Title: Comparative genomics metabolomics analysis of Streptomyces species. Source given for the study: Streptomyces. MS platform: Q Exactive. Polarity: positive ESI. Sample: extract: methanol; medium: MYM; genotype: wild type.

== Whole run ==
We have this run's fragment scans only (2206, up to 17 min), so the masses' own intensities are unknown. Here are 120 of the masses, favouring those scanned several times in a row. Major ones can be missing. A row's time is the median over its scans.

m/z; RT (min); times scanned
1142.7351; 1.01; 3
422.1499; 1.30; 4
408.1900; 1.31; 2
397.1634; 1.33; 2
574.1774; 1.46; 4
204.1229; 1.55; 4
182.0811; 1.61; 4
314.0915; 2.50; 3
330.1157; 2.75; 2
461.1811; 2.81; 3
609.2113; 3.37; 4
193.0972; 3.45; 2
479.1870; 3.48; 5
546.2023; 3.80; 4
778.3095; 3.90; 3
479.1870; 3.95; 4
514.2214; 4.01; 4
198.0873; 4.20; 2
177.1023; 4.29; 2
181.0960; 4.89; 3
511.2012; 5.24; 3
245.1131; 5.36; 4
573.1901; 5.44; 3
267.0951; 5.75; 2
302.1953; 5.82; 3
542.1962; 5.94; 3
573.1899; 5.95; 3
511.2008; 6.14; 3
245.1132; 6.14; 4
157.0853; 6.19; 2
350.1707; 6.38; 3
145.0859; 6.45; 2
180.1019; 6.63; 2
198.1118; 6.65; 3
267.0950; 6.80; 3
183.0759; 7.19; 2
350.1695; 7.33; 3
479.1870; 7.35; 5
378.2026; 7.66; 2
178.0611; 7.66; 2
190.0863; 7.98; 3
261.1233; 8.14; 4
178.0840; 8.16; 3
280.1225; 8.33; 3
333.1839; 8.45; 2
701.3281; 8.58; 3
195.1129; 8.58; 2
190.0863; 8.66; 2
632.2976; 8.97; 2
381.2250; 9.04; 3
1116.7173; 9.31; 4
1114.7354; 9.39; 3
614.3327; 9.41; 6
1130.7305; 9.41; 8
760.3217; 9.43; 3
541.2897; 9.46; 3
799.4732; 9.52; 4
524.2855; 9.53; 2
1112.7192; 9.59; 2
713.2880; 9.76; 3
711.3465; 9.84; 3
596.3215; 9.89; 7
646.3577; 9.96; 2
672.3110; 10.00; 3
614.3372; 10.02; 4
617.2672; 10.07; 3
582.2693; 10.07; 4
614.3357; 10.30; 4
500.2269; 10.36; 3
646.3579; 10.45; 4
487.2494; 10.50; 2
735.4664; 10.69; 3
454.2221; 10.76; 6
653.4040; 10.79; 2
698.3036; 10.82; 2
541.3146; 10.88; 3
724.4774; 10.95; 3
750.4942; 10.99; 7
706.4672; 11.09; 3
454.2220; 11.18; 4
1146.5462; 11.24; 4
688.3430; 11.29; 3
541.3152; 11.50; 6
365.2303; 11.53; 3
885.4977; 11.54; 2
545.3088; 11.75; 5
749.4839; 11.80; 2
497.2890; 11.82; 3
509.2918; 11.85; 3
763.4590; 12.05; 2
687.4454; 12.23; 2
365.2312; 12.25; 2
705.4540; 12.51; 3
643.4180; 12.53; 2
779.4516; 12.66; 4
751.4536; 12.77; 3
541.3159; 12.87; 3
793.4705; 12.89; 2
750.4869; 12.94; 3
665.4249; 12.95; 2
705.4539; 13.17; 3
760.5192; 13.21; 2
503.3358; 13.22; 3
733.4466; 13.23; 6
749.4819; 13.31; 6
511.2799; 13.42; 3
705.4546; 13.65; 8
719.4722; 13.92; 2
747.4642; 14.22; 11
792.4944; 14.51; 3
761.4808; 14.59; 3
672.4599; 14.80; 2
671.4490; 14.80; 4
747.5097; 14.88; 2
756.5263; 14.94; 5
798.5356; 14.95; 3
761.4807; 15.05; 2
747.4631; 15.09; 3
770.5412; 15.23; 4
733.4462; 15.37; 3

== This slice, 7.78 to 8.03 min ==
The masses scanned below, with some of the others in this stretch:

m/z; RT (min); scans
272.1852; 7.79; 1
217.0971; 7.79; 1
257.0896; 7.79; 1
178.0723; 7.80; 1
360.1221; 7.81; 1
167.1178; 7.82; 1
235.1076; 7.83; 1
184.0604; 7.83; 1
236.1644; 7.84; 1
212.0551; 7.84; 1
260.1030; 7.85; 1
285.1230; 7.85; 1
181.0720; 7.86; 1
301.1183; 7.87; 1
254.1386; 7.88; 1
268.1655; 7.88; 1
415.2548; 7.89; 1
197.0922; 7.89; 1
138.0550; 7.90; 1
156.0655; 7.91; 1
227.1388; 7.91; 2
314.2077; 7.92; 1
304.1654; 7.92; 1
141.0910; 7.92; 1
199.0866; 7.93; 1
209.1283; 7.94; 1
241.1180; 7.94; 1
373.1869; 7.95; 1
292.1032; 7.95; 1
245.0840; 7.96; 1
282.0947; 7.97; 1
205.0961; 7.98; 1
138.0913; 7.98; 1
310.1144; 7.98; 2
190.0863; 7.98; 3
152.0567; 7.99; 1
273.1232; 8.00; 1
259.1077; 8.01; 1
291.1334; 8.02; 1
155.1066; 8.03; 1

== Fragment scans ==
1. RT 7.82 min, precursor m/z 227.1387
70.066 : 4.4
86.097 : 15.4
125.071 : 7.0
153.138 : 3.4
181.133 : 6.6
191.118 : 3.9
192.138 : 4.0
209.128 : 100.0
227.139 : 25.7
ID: Likely formula C11H18N2O3 ([M+H]+, ion C11H19N2O3+). Confidence 0.88.
Annotated peaks: m/z 70.066 C4H8N+ (loss of C7H11NO3); m/z 86.097 C5H12N+ (loss of C6H7NO3); m/z 125.071 C6H9N2O+ (loss of C5H10O2); m/z 181.133 C10H17N2O+ (loss of CH2O2); m/z 209.128 C11H17N2O2+ (loss of H2O); m/z 227.139 C11H19N2O3+ precursor

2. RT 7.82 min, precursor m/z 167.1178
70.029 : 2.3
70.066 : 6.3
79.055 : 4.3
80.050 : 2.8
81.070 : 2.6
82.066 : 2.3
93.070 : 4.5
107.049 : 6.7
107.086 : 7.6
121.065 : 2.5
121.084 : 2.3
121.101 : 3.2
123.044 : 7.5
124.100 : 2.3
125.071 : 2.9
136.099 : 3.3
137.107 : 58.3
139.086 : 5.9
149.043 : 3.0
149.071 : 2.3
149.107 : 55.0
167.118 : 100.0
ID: Ion formula C9H15N2O+; adduct and structure open. Confidence 0.99.
Annotated peaks: m/z 70.066 C4H8N+ (loss of C5H7NO); m/z 79.055 C6H7+ (loss of C3H8N2O); m/z 80.050 C5H6N+ (loss of C4H9NO); m/z 81.070 C6H9+ (loss of C3H6N2O); m/z 93.070 C7H9+ (loss of C2H6N2O); m/z 107.049 C7H7O+ (loss of C2H8N2); m/z 107.086 C8H11+ (loss of CH4N2O); m/z 121.065 C8H9O+ (loss of CH6N2); m/z 125.071 C6H9N2O+ (loss of C3H6); m/z 137.107 C8H13N2+ (loss of CH2O); m/z 139.086 C7H11N2O+ (loss of C2H4); m/z 149.107 C9H13N2+ (loss of H2O); m/z 167.118 C9H15N2O+ precursor

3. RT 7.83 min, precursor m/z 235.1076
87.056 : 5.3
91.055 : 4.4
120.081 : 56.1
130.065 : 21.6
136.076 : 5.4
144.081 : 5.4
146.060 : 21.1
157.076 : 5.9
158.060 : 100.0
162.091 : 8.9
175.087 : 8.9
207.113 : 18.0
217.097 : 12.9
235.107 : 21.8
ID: Tentatively Bacilsubteramide A, CC(=O)NCCC1(O)C(=O)Nc2ccccc21 (C12H14N2O3, [M+H]+). Confidence 0.62.
Annotated peaks: m/z 87.056 C3H7N2O+ (loss of C9H8O2); m/z 91.055 C7H7+ (loss of C5H8N2O3); m/z 120.081 C8H10N+ (loss of C4H5NO3); m/z 130.065 C9H8N+ (loss of C3H7NO3); m/z 136.076 C8H10NO+ (loss of C4H5NO2); m/z 144.081 C10H10N+ (loss of C2H5NO3); m/z 146.060 C9H8NO+ (loss of C3H7NO2); m/z 157.076 C10H9N2+ (loss of C2H6O3); m/z 158.060 C10H8NO+ (loss of C2H7NO2); m/z 162.091 C10H12NO+ (loss of C2H3NO2); m/z 175.087 C10H11N2O+ (loss of C2H4O2); m/z 207.113 C11H15N2O2+ (loss of CO); m/z 217.097 C12H13N2O2+ (loss of H2O); m/z 235.107 C12H15N2O3+ precursor
Chance of each structure for C12H14N2O3 [M+H]+: Bacilsubteramide A, CC(=O)NCCC1(O)C(=O)Nc2ccccc21 0.62; other 0.38

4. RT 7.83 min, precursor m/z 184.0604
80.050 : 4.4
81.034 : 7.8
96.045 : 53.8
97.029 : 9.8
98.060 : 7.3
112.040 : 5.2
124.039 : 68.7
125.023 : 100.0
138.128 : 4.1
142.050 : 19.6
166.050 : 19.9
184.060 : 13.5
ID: Ion formula C8H10NO4+; adduct and structure open. Confidence 1.00.
Annotated peaks: m/z 80.050 C5H6N+ (loss of C3H4O4); m/z 81.034 C5H5O+ (loss of C3H5NO3); m/z 96.045 C5H6NO+ (loss of C3H4O3); m/z 97.029 C5H5O2+ (loss of C3H5NO2); m/z 98.060 C5H8NO+ (loss of C3H2O3); m/z 112.040 C5H6NO2+ (loss of C3H4O2); m/z 124.039 C6H6NO2+ (loss of C2H4O2); m/z 125.023 C6H5O3+ (loss of C2H5NO); m/z 142.050 C6H8NO3+ (loss of C2H2O); m/z 166.050 C8H8NO3+ (loss of H2O); m/z 184.060 C8H10NO4+ precursor

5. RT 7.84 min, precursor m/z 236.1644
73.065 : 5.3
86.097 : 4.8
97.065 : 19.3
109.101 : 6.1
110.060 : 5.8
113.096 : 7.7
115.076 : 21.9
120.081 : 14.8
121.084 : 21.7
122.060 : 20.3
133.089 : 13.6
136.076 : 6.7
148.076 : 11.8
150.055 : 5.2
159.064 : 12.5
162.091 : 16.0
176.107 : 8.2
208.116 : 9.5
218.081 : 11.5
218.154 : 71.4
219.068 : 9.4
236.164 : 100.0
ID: Likely formula C14H21NO2 ([M+H]+, ion C14H22NO2+). Confidence 0.94.
Annotated peaks: m/z 73.065 C4H9O+ (loss of C10H13NO); m/z 86.097 C5H12N+ (loss of C9H10O2); m/z 97.065 C6H9O+ (loss of C8H13NO); m/z 109.101 C8H13+ (loss of C6H9NO2); m/z 110.060 C6H8NO+ (loss of C8H14O); m/z 113.096 C7H13O+ (loss of C7H9NO); m/z 115.076 C6H11O2+ (loss of C8H11N); m/z 120.081 C8H10N+ (loss of C6H12O2); m/z 122.060 C7H8NO+ (loss of C7H14O); m/z 136.076 C8H10NO+ (loss of C6H12O); m/z 148.076 C9H10NO+ (loss of C5H12O); m/z 150.055 C8H8NO2+ (loss of C6H14); m/z 162.091 C10H12NO+ (loss of C4H10O); m/z 176.107 C11H14NO+ (loss of C3H8O); m/z 218.154 C14H20NO+ (loss of H2O); m/z 236.164 C14H22NO2+ precursor

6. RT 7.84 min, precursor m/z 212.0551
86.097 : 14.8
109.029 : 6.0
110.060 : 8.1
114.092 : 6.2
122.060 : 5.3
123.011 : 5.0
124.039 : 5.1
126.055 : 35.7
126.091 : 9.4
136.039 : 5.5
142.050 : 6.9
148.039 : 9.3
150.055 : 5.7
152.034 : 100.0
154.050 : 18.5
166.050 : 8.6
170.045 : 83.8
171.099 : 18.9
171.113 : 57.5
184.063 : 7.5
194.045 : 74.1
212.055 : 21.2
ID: Likely formula C9H9NO5 ([M+H]+, ion C9H10NO5+). Confidence 0.96.
Annotated peaks: m/z 109.029 C6H5O2+ (loss of C3H5NO3); m/z 110.060 C6H8NO+ (loss of C3H2O4); m/z 122.060 C7H8NO+ (loss of C2H2O4); m/z 124.039 C6H6NO2+ (loss of C3H4O3); m/z 126.055 C6H8NO2+ (loss of C3H2O3); m/z 136.039 C7H6NO2+ (loss of C2H4O3); m/z 142.050 C6H8NO3+ (loss of C3H2O2); m/z 148.039 C8H6NO2+ (loss of CH2O2 + H2O); m/z 150.055 C8H8NO2+ (loss of CH2O3); m/z 152.034 C7H6NO3+ (loss of C2H4O2); m/z 154.050 C7H8NO3+ (loss of C2H2O2); m/z 166.050 C8H8NO3+ (loss of CH2O2); m/z 170.045 C7H8NO4+ (loss of C2H2O); m/z 194.045 C9H8NO4+ (loss of H2O); m/z 212.055 C9H10NO5+ precursor

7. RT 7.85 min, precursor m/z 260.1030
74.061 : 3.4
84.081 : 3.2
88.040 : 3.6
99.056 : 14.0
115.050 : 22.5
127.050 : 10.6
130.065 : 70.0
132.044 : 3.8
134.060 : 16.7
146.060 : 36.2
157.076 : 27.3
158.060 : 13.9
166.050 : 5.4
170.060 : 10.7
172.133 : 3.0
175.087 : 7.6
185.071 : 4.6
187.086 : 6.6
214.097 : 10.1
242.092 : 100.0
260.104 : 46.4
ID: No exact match. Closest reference: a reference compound, CC(C)CC1NC(=O)C2CC3(O)c4ccccc4NC3N2C1=O ([M+H]+ 316.1656), shifted by -56.0626 (-C4H8). 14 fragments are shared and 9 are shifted. Ion C13H14N3O3+, neutral C13H13N3O3. The link is tentative.
Annotated peaks: m/z 84.081 C5H10N+ (loss of C8H4N2O3); m/z 99.056 C4H7N2O+ (loss of C9H7NO2); m/z 115.050 C4H7N2O2+ (loss of C9H7NO); m/z 127.050 C5H7N2O2+ (loss of C8H7NO); m/z 130.065 C9H8N+ (loss of C4H6N2O3); m/z 132.044 C8H6NO+ (loss of C5H8N2O2); m/z 134.060 C8H8NO+ (loss of C5H6N2O2); m/z 146.060 C9H8NO+ (loss of C4H6N2O2); m/z 157.076 C10H9N2+ (loss of C3H5NO3); m/z 158.060 C10H8NO+ (loss of C3H6N2O2); m/z 175.087 C10H11N2O+ (loss of C3H3NO2); m/z 185.071 C11H9N2O+ (loss of C2H5NO2); m/z 187.086 C11H11N2O+ (loss of C2H3NO2); m/z 214.097 C12H12N3O+ (loss of CH2O2); m/z 242.092 C13H12N3O2+ (loss of H2O); m/z 260.104 C13H14N3O3+ precursor

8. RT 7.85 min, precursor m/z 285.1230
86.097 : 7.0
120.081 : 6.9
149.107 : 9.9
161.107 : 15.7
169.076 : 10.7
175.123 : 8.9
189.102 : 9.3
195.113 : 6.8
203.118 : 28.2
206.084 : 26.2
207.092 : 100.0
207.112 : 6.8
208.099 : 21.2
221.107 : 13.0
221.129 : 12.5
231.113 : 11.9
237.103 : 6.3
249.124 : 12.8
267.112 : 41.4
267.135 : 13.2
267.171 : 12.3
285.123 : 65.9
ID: Likely formula C16H16N2O3 ([M+H]+, ion C16H17N2O3+). Confidence 0.87.
Annotated peaks: m/z 120.081 C8H10N+ (loss of C8H7NO3); m/z 149.107 C9H13N2+ (loss of C7H4O3); m/z 161.107 C10H13N2+ (loss of C6H4O3); m/z 169.076 C11H9N2+ (loss of C5H8O3); m/z 189.102 C11H13N2O+ (loss of C5H4O2); m/z 203.118 C12H15N2O+ (loss of C4H2O2); m/z 206.084 C14H10N2+•; m/z 207.092 C14H11N2+ (loss of C2H6O3); m/z 208.099 C14H12N2+•; m/z 221.107 C15H13N2+ (loss of CH2O2 + H2O); m/z 231.113 C13H15N2O2+ (loss of C3H2O); m/z 237.103 C15H13N2O+ (loss of CH4O2); m/z 267.112 C16H15N2O2+ (loss of H2O); m/z 285.123 C16H17N2O3+ precursor
Chance of each structure for C16H16N2O3 [M+H]+: 5-(9H-pyrido[3,4-b]indol-1-yl)pent-4-ene-1,2,3-triol, OCC(O)C(O)C=Cc1nccc2c1[nH]c1ccccc12 0.49; Fusarindole D, O=C(CCC(O)CO)c1nccc2c1[nH]c1ccccc12 0.07; Fusarindole E, O=C(c1nccc2c1[nH]c1ccccc12)C(O)CCCO 0.05; 4-benzo[g]quinoxalin-3-ylbutane-1,1,2-triol, OC(O)C(O)CCc1cnc2cc3ccccc3cc2n1 0.04; other 0.35

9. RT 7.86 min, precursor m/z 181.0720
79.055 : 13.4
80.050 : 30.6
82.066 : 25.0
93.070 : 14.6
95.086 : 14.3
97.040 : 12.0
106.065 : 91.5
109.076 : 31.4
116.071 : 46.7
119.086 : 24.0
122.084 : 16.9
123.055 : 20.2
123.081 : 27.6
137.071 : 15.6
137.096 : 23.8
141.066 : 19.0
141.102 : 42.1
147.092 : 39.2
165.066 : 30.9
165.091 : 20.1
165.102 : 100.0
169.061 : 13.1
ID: Best ion formula, uncertain: C7H9N4O2+. A better scan would help confirm this. Some main peaks are unassigned, so the spectrum may be mixed.

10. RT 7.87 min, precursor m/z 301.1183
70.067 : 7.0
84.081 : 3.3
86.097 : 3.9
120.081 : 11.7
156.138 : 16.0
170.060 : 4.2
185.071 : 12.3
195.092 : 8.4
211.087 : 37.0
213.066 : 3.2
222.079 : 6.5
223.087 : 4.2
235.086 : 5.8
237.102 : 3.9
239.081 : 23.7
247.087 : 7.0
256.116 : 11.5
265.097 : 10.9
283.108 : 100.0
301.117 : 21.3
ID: Tentatively 3,4,5-trihydroxy-1-(9H-pyrido[3,4-b]indol-1-yl)pentan-1-one, O=C(CC(O)C(O)CO)c1nccc2c1[nH]c1ccccc12 (C16H16N2O4, [M+H]+). Confidence 0.61.
Annotated peaks: m/z 120.081 C8H10N+ (loss of C8H7NO4); m/z 170.060 C11H8NO+ (loss of C5H9NO3); m/z 185.071 C11H9N2O+ (loss of C5H8O3); m/z 195.092 C13H11N2+ (loss of C3H6O4); m/z 211.087 C13H11N2O+ (loss of C3H6O3); m/z 223.087 C14H11N2O+ (loss of C2H6O3); m/z 235.086 C15H11N2O+; m/z 239.081 C14H11N2O2+ (loss of C2H6O2); m/z 247.087 C16H11N2O+ (loss of 3 H2O); m/z 265.097 C16H13N2O2+ (loss of 2 H2O); m/z 283.108 C16H15N2O3+ (loss of H2O); m/z 301.117 C16H17N2O4+ precursor
Chance of each structure for C16H16N2O4 [M+H]+: 3,4,5-trihydroxy-1-(9H-pyrido[3,4-b]indol-1-yl)pentan-1-one, O=C(CC(O)C(O)CO)c1nccc2c1[nH]c1ccccc12 0.61; 3,4,5-trihydroxy-2-(9H-pyrido[3,4-b]indol-1-yl)pentanal, O=CC(c1nccc2c1[nH]c1ccccc12)C(O)C(O)CO 0.03; other 0.36

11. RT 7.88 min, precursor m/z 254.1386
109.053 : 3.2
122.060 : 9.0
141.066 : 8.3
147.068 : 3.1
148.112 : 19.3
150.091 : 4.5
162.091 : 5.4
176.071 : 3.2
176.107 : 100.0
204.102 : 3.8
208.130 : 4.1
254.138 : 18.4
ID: Likely formula C13H19NO4 ([M+H]+, ion C13H20NO4+). Confidence 0.82. Class: Carboxylic acids and derivatives.
Annotated peaks: m/z 122.060 C7H8NO+ (loss of C6H12O3); m/z 148.112 C10H14N+ (loss of C3H6O4); m/z 150.091 C9H12NO+ (loss of C4H8O3); m/z 162.091 C10H12NO+ (loss of C3H8O3); m/z 176.107 C11H14NO+ (loss of C2H6O3); m/z 254.138 C13H20NO4+ precursor

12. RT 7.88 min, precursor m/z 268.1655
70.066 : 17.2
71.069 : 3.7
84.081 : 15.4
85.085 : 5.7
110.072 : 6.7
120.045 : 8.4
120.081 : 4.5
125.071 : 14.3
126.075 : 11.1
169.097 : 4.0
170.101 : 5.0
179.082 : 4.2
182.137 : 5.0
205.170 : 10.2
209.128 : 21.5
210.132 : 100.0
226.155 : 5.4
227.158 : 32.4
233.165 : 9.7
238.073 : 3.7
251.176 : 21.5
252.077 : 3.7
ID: Best ion formula, uncertain: C13H22N3O3+. A better scan would help confirm this. Some main peaks are unassigned, so the spectrum may be mixed.

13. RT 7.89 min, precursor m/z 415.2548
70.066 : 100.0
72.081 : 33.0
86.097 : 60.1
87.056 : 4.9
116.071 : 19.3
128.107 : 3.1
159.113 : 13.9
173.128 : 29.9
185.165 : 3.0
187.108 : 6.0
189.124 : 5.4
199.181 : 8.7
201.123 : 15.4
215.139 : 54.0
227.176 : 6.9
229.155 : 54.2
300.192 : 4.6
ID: Likely formula C19H34N4O6 ([M+H]+, ion C19H35N4O6+). Confidence 0.90.
Annotated peaks: m/z 70.066 C4H8N+; m/z 72.081 C4H10N+; m/z 86.097 C5H12N+; m/z 87.056 C3H7N2O+; m/z 116.071 C5H10NO2+; m/z 159.113 C7H15N2O2+; m/z 173.128 C8H17N2O2+; m/z 187.108 C8H15N2O3+; m/z 189.124 C8H17N2O3+; m/z 199.181 C11H23N2O+; m/z 201.123 C9H17N2O3+; m/z 215.139 C10H19N2O3+; m/z 227.176 C12H23N2O2+ (loss of C7H12N2O4); m/z 229.155 C11H21N2O3+ (loss of C8H14N2O3); m/z 300.192 C14H26N3O4+ (loss of C5H9NO2)
Chance of each structure for C19H34N4O6 [M+H]+: CCC(C)C(NC(=O)C1CCCN1C(=O)C(NC(=O)C(N)CO)C(C)C)C(=O)O 0.11; other 0.89

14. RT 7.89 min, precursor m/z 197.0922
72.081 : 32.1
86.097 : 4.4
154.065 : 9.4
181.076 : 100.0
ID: Ion formula C9H13N2O3+; adduct and structure open. This ion alone may not settle the call. Some main peaks are unassigned, so the spectrum may be mixed.

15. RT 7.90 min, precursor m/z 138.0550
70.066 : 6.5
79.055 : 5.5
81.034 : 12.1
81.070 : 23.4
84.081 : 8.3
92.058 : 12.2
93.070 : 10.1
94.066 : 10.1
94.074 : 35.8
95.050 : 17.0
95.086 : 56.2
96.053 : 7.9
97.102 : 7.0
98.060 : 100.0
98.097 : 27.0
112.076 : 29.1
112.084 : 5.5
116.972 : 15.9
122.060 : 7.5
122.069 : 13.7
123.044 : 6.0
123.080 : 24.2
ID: Ion formula C7H8NO2+; adduct and structure open. Some main peaks are unassigned, so the spectrum may be mixed.

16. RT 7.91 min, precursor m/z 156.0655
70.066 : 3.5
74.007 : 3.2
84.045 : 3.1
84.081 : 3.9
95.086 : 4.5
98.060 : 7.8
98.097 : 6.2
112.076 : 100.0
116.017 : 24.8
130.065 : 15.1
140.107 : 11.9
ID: Likely formula C7H9NO3 ([M+H]+, ion C7H10NO3+). Confidence 0.97.
Annotated peaks: m/z 98.060 C5H8NO+ (loss of C2H2O2); m/z 112.076 C6H10NO+ (loss of CO2)
Chance of each structure for C7H9NO3 [M+H]+: allomethadione, C=CCN1C(=O)OC(C)C1=O 0.21; other 0.79

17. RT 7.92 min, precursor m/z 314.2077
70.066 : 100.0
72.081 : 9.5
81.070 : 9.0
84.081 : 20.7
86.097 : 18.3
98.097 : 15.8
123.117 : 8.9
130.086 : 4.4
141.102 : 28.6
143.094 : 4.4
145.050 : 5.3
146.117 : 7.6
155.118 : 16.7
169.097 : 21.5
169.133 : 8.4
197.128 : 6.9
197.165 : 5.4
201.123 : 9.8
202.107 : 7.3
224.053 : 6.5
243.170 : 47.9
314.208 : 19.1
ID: Likely formula C15H27N3O4 ([M+H]+, ion C15H28N3O4+). Confidence 0.92.
Annotated peaks: m/z 70.066 C4H8N+; m/z 72.081 C4H10N+; m/z 81.070 C6H9+; m/z 84.081 C5H10N+; m/z 86.097 C5H12N+; m/z 98.097 C6H12N+; m/z 123.117 C9H15+ (loss of C6H13N3O4); m/z 130.086 C6H12NO2+ (loss of C9H16N2O2); m/z 141.102 C7H13N2O+ (loss of C8H15NO3); m/z 145.050 C6H9O4+ (loss of C9H19N3); m/z 146.117 C7H16NO2+ (loss of C8H12N2O2); m/z 155.118 C8H15N2O+ (loss of C7H13NO3); m/z 169.097 C8H13N2O2+ (loss of C7H15NO2); m/z 169.133 C9H17N2O+ (loss of C6H11NO3); m/z 197.128 C10H17N2O2+ (loss of C5H11NO2); m/z 197.165 C11H21N2O+ (loss of C4H7NO3); m/z 201.123 C9H17N2O3+ (loss of C6H11NO); m/z 202.107 C9H16NO4+ (loss of C6H12N2); m/z 243.170 C12H23N2O3+ (loss of C3H5NO); m/z 314.208 C15H28N3O4+ precursor

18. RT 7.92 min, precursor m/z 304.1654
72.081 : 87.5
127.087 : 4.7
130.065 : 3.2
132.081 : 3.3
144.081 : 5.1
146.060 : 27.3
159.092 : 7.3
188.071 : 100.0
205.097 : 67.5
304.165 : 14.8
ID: Val-trp, C16H21N3O3, [M+H]+, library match (level 2). SMILES CC(C)C(N)C(=O)NC(Cc1c[nH]c2ccccc12)C(=O)O.
Annotated peaks: m/z 72.081 C4H10N+ valine immonium; m/z 127.087 C6H11N2O+ (loss of C10H11NO2); m/z 130.065 C9H8N+ indolylmethyl (quinolinium); m/z 132.081 C9H10N+ (piece *Cc1c[nH]c2ccccc12); m/z 144.081 C10H10N+ (loss of C6H12N2O3); m/z 146.060 C9H8NO+ (loss of C7H14N2O2); m/z 159.092 C10H11N2+ tryptophan immonium; m/z 188.071 C11H10NO2+ (piece *C(Cc1c[nH]c2ccccc12)C(=O)O); m/z 205.097 C11H13N2O2+ (piece *NC(Cc1c[nH]c2ccccc12)C(=O)O); m/z 304.165 C16H22N3O3+ precursor

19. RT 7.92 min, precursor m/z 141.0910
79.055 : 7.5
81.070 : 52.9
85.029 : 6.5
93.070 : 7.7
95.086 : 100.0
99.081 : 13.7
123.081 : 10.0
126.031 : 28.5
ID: Ion formula C8H13O2+; adduct and structure open. Confidence 1.00.
Annotated peaks: m/z 79.055 C6H7+ (loss of C2H6O2); m/z 81.070 C6H9+ (loss of C2H4O2); m/z 85.029 C4H5O2+ (loss of C4H8); m/z 93.070 C7H9+ (loss of CH4O2); m/z 95.086 C7H11+ (loss of CH2O2); m/z 99.081 C6H11O+ (loss of C2H2O); m/z 123.081 C8H11O+ (loss of H2O)

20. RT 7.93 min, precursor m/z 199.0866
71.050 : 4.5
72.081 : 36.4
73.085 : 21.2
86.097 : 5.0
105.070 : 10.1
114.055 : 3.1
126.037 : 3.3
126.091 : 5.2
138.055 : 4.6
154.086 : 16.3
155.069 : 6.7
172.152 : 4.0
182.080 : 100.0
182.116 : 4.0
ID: Ion formula C12H11N2O+; adduct and structure open. A better scan would help confirm this. Some main peaks are unassigned, so the spectrum may be mixed.

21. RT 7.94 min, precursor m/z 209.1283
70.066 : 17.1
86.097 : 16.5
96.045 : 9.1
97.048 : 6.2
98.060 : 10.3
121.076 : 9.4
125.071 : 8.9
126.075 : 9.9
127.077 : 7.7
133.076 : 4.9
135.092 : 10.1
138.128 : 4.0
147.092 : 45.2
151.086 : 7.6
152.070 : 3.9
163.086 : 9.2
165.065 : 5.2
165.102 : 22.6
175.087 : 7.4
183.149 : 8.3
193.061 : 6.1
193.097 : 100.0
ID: Elutes with scan 1, and the two masses fit one molecule, C11H18N2O3, as [M+H]+ there and [M+H-H2O]+ here. That would make the ion C11H17N2O2+.
Annotated peaks: m/z 70.066 C4H8N+ (loss of C7H9NO2); m/z 86.097 C5H12N+ (loss of C6H5NO2); m/z 96.045 C5H6NO+ (loss of C6H11NO); m/z 98.060 C5H8NO+ (loss of C6H9NO); m/z 121.076 C7H9N2+ (loss of C4H8O2); m/z 125.071 C6H9N2O+ (loss of C5H8O); m/z 133.076 C8H9N2+ (loss of C3H8O2); m/z 135.092 C8H11N2+ (loss of C3H6O2); m/z 147.092 C9H11N2+ (loss of C2H6O2); m/z 151.086 C8H11N2O+ (loss of C3H6O); m/z 163.086 C9H11N2O+ (loss of C2H6O); m/z 165.065 C8H9N2O2+ (loss of C3H8); m/z 165.102 C9H13N2O+ (loss of C2H4O); m/z 175.087 C10H11N2O+; m/z 193.097 C10H13N2O2+ (loss of CH4)

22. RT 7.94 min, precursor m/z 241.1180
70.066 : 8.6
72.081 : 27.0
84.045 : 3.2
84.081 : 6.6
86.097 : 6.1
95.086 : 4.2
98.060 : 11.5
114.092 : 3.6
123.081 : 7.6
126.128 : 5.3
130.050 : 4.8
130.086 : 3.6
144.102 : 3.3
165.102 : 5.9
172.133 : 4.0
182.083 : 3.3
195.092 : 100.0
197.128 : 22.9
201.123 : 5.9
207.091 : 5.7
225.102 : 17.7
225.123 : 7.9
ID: Ion formula C11H17N2O4+; adduct and structure open. A better scan would help confirm this. Some main peaks are unassigned, so the spectrum may be mixed.

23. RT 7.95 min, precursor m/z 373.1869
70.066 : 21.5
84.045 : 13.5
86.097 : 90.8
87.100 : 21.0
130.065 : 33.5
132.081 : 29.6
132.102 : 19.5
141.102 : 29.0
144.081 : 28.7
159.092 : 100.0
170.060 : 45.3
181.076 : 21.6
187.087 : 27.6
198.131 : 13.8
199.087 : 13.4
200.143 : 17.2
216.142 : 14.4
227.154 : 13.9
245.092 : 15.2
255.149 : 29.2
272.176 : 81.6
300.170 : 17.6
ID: Ranked ion formulas (unconfirmed): C19H25N4O4+ 0.55. Top candidate: [M+H]+ of C19H24N4O4. If C19H25N4O4+: fragment formulas: 300.170 C17H22N3O2+, 272.176 C16H22N3O+, 255.149 C16H19N2O+, 245.092 C13H13N2O3+, 227.154 C15H19N2+, 200.143 C14H18N+, 199.087 C12H11N2O+, 187.087 C11H11N2O+, 181.076 C12H9N2+, 170.060 C11H8NO+, 159.092 C10H11N2+, 144.081 C10H10N+, 141.102 C7H13N2O+, 132.102 C6H14NO2+, 132.081 C9H10N+, 130.065 C9H8N+, 86.097 C5H12N+, 84.045 C4H6NO+, 70.066 C4H8N+. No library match.

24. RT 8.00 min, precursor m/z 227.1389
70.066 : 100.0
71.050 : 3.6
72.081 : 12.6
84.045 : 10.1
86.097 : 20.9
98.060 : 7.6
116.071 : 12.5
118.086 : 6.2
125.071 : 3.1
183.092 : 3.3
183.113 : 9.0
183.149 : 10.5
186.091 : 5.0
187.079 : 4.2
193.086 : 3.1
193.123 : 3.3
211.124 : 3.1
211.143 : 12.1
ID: Likely formula C11H18N2O3 ([M+H]+, ion C11H19N2O3+). Confidence 0.84.
Annotated peaks: m/z 70.066 C4H8N+ (loss of C7H11NO3); m/z 72.081 C4H10N+ (loss of C7H9NO3); m/z 84.045 C4H6NO+ (loss of C7H13NO2); m/z 86.097 C5H12N+ (loss of C6H7NO3); m/z 98.060 C5H8NO+ (loss of C6H11NO2); m/z 116.071 C5H10NO2+ (loss of C6H9NO); m/z 118.086 C5H12NO2+ (loss of C6H7NO); m/z 183.113 C9H15N2O2+ (loss of C2H4O); m/z 183.149 C10H19N2O+ (loss of CO2)

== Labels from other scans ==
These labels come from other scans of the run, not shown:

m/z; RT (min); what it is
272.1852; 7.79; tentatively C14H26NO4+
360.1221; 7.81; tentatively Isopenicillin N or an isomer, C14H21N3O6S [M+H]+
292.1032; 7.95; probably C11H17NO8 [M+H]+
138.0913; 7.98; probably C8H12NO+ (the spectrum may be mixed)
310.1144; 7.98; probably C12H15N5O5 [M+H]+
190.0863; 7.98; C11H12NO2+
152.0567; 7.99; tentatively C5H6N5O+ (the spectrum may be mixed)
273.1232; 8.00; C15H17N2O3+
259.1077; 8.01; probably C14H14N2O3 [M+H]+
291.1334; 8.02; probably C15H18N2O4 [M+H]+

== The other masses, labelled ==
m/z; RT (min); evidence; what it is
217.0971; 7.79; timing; probably [M+H-H2O]+ of the molecule that gives 235.1076 (tentatively Bacilsubteramide A)
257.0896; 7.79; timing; probably [M+Na]+ of the molecule that gives 235.1076 (tentatively Bacilsubteramide A)
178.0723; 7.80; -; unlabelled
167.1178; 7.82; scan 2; C9H15N2O+
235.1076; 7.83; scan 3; tentatively Bacilsubteramide A, C12H14N2O3 [M+H]+
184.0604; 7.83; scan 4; C8H10NO4+
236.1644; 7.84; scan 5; probably C14H21NO2 [M+H]+
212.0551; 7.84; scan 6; probably C9H9NO5 [M+H]+
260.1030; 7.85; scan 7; probably C13H13N3O3 [M+H]+
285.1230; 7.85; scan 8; probably C16H16N2O3 [M+H]+
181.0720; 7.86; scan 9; tentatively C7H9N4O2+ (the spectrum may be mixed)
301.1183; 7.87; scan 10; tentatively 3,4,5-trihydroxy-1-(9H-pyrido[3,4-b]indol-1-yl)pentan-1-one, C16H16N2O4 [M+H]+
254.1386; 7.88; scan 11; probably C13H19NO4 [M+H]+
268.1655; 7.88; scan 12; tentatively C13H22N3O3+ (the spectrum may be mixed)
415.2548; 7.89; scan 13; probably C19H34N4O6 [M+H]+
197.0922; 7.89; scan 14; probably C9H13N2O3+ (the spectrum may be mixed)
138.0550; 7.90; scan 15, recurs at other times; probably C7H8NO2+ (the spectrum may be mixed) (perhaps background, or a peak's tail)
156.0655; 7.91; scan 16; probably C7H9NO3 [M+H]+
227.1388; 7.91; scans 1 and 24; probably C11H18N2O3 [M+H]+
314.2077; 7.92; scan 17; probably C15H27N3O4 [M+H]+
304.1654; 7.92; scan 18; putatively Val-trp, C16H21N3O3 [M+H]+
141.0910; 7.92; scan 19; C8H13O2+
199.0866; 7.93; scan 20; probably C12H11N2O+ (the spectrum may be mixed)
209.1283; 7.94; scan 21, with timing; probably [M+H-H2O]+ of the molecule that gives 227.1388 (C11H18N2O3)
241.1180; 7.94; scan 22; probably C11H17N2O4+ (the spectrum may be mixed)
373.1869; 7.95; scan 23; unlabelled
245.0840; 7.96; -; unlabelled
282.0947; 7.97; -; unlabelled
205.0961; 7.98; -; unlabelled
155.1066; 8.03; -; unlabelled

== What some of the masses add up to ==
- At 7.83 min, 3 masses probably come from one molecule, tentatively Bacilsubteramide A (C12H14N2O3): 235.1076 [M+H]+, 257.0896 [M+Na]+ and 217.0971 [M+H-H2O]+.
- At 7.91 min, 2 masses probably come from one molecule, C11H18N2O3: 227.1388 [M+H]+ and 209.1283 [M+H-H2O]+.